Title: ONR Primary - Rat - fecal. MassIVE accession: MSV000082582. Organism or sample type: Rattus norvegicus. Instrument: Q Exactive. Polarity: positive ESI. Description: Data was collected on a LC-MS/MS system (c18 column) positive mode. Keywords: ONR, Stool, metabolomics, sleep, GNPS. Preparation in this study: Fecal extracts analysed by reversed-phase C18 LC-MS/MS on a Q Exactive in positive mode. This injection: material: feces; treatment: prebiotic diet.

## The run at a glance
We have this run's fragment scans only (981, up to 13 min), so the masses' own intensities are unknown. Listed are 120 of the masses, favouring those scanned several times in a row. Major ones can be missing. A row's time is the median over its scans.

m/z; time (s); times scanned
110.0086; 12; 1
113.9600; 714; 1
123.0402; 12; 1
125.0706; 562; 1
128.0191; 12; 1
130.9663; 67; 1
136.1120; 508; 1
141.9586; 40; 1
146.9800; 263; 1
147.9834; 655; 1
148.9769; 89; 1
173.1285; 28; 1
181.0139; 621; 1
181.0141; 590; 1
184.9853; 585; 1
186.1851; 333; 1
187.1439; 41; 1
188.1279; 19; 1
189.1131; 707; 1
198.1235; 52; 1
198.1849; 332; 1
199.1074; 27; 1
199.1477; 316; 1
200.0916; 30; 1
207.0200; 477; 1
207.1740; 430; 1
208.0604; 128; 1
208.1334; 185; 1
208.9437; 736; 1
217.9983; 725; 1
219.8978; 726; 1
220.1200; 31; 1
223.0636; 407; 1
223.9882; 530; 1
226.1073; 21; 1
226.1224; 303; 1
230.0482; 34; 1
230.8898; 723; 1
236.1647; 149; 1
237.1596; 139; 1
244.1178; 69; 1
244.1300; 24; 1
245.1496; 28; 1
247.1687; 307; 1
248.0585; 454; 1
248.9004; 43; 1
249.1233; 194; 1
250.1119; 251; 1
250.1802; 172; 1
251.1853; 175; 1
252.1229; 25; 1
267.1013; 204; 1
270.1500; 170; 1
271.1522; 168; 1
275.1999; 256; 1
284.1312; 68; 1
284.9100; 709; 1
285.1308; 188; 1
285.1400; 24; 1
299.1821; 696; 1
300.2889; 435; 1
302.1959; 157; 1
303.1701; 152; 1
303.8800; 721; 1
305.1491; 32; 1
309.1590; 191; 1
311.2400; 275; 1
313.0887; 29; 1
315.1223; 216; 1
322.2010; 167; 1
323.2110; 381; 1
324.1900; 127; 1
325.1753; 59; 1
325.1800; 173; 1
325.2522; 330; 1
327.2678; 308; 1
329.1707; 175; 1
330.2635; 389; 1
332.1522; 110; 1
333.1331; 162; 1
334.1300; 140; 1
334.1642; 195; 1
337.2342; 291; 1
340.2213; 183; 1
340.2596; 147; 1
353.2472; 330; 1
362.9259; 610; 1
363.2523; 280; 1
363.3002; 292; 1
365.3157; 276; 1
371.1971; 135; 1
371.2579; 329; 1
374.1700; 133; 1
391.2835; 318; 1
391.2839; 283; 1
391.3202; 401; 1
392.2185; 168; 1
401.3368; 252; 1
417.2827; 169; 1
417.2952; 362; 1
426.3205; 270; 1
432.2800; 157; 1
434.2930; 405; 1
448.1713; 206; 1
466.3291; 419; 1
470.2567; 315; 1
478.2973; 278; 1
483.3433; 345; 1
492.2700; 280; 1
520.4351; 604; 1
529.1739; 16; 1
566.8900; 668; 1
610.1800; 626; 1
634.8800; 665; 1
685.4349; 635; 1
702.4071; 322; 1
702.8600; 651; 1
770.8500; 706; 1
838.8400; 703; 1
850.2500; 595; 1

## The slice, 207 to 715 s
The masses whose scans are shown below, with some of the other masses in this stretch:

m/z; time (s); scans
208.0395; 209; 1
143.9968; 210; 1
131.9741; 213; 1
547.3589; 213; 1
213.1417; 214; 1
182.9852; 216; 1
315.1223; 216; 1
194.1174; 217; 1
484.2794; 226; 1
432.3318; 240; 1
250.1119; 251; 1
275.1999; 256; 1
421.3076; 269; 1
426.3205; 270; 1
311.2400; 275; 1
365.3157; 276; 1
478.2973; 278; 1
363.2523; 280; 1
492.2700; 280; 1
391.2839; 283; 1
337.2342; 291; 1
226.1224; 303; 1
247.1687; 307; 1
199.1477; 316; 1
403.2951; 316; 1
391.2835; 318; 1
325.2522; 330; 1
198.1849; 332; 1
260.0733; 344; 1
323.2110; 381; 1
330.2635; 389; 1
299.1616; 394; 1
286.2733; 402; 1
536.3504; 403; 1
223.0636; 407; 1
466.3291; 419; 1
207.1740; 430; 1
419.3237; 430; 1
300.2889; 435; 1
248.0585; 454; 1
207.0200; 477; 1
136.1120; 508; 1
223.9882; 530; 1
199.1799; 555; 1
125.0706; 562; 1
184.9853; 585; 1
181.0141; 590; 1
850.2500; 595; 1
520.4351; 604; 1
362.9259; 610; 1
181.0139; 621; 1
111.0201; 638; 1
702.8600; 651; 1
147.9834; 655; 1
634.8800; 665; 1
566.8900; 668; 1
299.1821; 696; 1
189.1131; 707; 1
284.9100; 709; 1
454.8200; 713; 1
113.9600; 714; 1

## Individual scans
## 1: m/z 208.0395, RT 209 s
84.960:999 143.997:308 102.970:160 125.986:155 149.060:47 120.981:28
Likely calcium adduct ion: CaC7H10N3O2+. (p = 0.80)

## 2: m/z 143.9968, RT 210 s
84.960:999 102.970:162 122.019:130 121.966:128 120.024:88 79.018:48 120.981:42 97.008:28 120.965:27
Reads as inorganic or metal-containing ion. (p = 0.80)

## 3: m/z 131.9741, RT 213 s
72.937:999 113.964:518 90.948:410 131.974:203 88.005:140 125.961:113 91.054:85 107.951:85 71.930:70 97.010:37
Reads as inorganic or metal-containing ion. (p = 0.80)

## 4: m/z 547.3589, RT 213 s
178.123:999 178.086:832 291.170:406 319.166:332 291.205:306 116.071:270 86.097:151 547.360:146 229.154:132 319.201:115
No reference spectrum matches. No confident formula. Low-mass fragments fit 116.071 C5H10NO2+, 86.097 C5H12N+. Often a marker: 86.097 (leucine or isoleucine immonium); isomers are possible.

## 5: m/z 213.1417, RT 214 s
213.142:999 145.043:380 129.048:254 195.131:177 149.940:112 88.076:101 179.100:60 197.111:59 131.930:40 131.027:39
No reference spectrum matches. No confident formula. Mass differences fit H2O to 195.131.

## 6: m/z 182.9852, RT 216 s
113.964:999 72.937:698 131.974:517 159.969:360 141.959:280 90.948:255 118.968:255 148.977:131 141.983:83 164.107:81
Reads as inorganic or metal-containing ion. (p = 0.80)

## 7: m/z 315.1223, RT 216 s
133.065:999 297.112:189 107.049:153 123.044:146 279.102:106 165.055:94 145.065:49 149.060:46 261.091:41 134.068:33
Likely formula C18H18O5 ([M+H]+, ion C18H19O5+). (p = 0.99). Class: Furanoid lignans.
Possible structures for C18H18O5 [M+H]+ (probability): 26% 5-Hydroxyenterolactone, O=C1OCC(Cc2cccc(O)c2)C1Cc1cc(O)cc(O)c1; 10% 4'-Hydroxyenterolactone, O=C1OCC(Cc2ccc(O)c(O)c2)C1Cc1cccc(O)c1; 8% 4-Hydroxyenterolactone, O=C1OCC(Cc2cccc(O)c2)C1Cc1ccc(O)c(O)c1; 4% 6'-Hydroxyenterolactone, O=C1OCC(Cc2cc(O)ccc2O)C1Cc1cccc(O)c1; 4% 6-Hydroxyenterolactone, O=C1OCC(Cc2cccc(O)c2)C1Cc1cc(O)ccc1O; 48% something else
Assigned peaks: 107.049 C7H7O+; 123.044 C7H7O2+; 133.065 C9H9O+; 145.065 C10H9O+; 149.060 C9H9O2+; 165.055 C9H9O3+; 261.091 C18H13O2+ (loss of 3 H2O); 279.102 C18H15O3+ (loss of 2 H2O); 297.112 C18H17O4+ (loss of H2O)

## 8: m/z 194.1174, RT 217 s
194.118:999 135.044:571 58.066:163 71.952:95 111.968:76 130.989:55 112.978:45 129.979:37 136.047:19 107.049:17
Likely formula C11H16NO2 ([M]+, ion C11H16NO2+). (p = 0.81).
Possible structures for C11H16NO2 [M]+ (probability): 48% (4-carboxyphenyl)methyl-trimethylazanium, C[N+](C)(C)Cc1ccc(C(=O)O)cc1; 3% (3-carboxyphenyl)methyl-trimethylazanium, C[N+](C)(C)Cc1cccc(C(=O)O)c1; 49% something else
Assigned peaks: 58.066 C3H8N+; 135.044 C8H7O2+ (loss of C3H9N); 194.118 C11H16NO2+ (precursor)

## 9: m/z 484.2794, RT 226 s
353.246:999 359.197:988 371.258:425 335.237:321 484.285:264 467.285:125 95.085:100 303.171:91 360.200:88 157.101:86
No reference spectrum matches. Tentative formulas, best first: C27H38N3O5+ 0.11; C25H43NO6P+ 0.10. Low-mass fragments fit 157.101 C12H13+, 95.085 C7H11+.

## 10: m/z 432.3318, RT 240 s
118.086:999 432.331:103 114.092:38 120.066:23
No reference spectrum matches. Tentative formulas, best first: C23H46NO6+ 0.81. Low-mass fragments fit 118.086 C5H12NO2+.

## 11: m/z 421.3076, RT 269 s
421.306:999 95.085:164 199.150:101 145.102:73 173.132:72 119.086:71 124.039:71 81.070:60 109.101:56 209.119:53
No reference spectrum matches. Tentative formulas, best first: C24H41N2O4+ 0.18. Low-mass fragments fit 173.132 C13H17+, 145.102 C11H13+, 119.086 C9H11+, 109.101 C8H13+, 95.085 C7H11+, 81.070 C6H9+.

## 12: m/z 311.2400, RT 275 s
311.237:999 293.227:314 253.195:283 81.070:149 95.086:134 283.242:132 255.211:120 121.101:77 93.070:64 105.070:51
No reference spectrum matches. No confident formula. Low-mass fragments fit 121.101 C9H13+, 105.070 C8H9+, 95.086 C7H11+, 93.070 C7H9+, 81.070 C6H9+.

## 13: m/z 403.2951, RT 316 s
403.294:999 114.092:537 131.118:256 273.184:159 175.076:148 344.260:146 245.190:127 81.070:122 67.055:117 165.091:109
Ion formula probably C24H39N2O3+. (p = 0.52).
Assigned peaks: 67.055 C5H7+; 81.070 C6H9+; 114.092 C6H12NO+; 131.118 C6H15N2O+; 165.091 C10H13O2+; 175.076 C11H11O2+; 245.190 C17H25O+; 273.184 C18H25O2+; 344.260 C22H34NO2+ (loss of C2H5NO); 403.294 C24H39N2O3+ (precursor)

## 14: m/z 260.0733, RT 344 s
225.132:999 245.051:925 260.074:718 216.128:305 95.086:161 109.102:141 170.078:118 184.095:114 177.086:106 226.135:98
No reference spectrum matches. No confident formula. Low-mass fragments fit 95.086 C7H11+.

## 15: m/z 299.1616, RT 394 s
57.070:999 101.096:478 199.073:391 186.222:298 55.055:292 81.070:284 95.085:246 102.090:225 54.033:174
[M+H]+ of C12H27O6P, probably Bis(2-butoxyethyl) hydrogen phosphate, CCCCOCCOP(=O)(O)OCCOCCCC. (p = 0.74). Class: Organic phosphoric acids and derivatives.
Possible structures for C12H27O6P [M+H]+ (probability): 74% Bis(2-butoxyethyl) hydrogen phosphate, CCCCOCCOP(=O)(O)OCCOCCCC; 5% bis[2-(2-methylpropoxy)ethyl] hydrogen phosphate, CC(C)COCCOP(=O)(O)OCCOCC(C)C; 21% something else
Assigned peaks: 55.055 C4H7+; 57.070 C4H9+; 81.070 C6H9+; 95.085 C7H11+; 101.096 C6H13O+; 199.073 C6H16O5P+

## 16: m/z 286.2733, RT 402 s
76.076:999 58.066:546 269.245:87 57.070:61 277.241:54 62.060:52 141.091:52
[M+H]+ of C17H35NO2; a weak lead is N-(2-hydroxypropyl)tetradecanamide, CCCCCCCCCCCCCC(=O)NCC(C)O or something close to it. (p = 0.58). Class: Fatty Acyls.
Assigned peaks: 57.070 C4H9+; 58.066 C3H8N+; 62.060 C2H8NO+; 76.076 C3H10NO+; 141.091 C8H13O2+

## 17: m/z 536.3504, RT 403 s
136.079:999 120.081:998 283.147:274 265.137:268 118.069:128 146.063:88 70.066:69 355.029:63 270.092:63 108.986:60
Ion formula probably C29H50N3O4S+. (p = 0.65). Class: Carboxylic acids and derivatives.
Assigned peaks: 70.066 C4H8N+; 108.986 C4HN2S+; 118.069 C5H12NS+; 120.081 C8H10N+; 136.079 C5H14NOS+; 146.063 C6H12NOS+; 265.137 C14H21N2OS+

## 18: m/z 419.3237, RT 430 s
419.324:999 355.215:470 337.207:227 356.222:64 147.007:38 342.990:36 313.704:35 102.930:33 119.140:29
The ion is C23H44N2NaO3+. Another ion of the same compound would help confirm this.

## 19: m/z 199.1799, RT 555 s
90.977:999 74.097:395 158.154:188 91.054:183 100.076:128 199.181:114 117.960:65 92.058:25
Ion formula probably C11H23N2O+.

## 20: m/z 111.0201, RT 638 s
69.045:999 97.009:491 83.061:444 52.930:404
Ion formula probably C2H8O3P+.

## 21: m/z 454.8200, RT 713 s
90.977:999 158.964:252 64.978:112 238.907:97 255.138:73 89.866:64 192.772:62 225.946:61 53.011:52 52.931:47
Reads as inorganic or metal-containing ion. (p = 0.80)

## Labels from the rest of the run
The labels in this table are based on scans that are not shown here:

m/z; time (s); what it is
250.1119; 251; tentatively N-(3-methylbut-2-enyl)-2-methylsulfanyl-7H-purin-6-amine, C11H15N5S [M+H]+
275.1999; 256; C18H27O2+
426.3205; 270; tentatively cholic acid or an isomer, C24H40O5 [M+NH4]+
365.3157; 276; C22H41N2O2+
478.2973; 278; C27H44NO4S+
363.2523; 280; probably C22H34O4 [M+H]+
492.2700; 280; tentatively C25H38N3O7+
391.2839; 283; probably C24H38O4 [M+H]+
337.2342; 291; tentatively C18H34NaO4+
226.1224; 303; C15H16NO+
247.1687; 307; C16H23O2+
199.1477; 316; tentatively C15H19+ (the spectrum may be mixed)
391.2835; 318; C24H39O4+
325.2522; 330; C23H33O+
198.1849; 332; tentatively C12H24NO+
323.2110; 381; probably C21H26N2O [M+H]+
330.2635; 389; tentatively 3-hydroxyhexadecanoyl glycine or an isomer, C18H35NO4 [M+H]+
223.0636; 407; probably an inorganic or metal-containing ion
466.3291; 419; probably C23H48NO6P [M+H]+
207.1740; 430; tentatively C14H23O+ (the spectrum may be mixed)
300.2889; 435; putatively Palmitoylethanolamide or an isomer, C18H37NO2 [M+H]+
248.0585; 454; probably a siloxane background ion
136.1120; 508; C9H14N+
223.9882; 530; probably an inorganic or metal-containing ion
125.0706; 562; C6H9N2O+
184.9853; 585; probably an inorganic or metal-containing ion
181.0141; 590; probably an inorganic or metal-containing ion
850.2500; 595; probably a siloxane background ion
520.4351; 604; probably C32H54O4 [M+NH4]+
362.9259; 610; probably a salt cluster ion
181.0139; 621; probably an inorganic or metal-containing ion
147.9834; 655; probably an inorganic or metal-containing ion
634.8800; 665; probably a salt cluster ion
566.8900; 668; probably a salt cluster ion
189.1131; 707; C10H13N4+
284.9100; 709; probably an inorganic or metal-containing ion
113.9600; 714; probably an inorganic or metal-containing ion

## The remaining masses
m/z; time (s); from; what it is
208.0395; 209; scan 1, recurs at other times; probably a calcium adduct ion (perhaps background, or a peak's tail)
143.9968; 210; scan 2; probably an inorganic or metal-containing ion
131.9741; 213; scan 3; probably an inorganic or metal-containing ion
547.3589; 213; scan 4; no label
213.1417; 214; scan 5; no label
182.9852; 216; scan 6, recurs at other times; probably an inorganic or metal-containing ion (perhaps background, or a peak's tail)
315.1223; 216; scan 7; probably C18H18O5 [M+H]+
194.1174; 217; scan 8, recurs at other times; probably C11H16NO2 [M]+ (perhaps background, or a peak's tail)
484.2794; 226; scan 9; no label
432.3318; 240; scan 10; no label
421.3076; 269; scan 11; no label
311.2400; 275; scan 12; no label
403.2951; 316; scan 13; tentatively C24H39N2O3+
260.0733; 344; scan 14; no label
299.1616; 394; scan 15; likely Bis(2-butoxyethyl) hydrogen phosphate, C12H27O6P [M+H]+, usually a lab contaminant
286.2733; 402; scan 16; tentatively N-(2-hydroxypropyl)tetradecanamide or an isomer, C17H35NO2 [M+H]+, usually a lab contaminant
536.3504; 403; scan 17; tentatively C29H50N3O4S+
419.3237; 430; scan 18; probably C23H44N2NaO3+
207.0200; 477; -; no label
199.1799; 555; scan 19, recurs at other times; tentatively C11H23N2O+ (perhaps background, or a peak's tail)
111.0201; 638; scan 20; tentatively C2H8O3P+
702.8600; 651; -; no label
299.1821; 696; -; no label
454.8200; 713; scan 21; probably an inorganic or metal-containing ion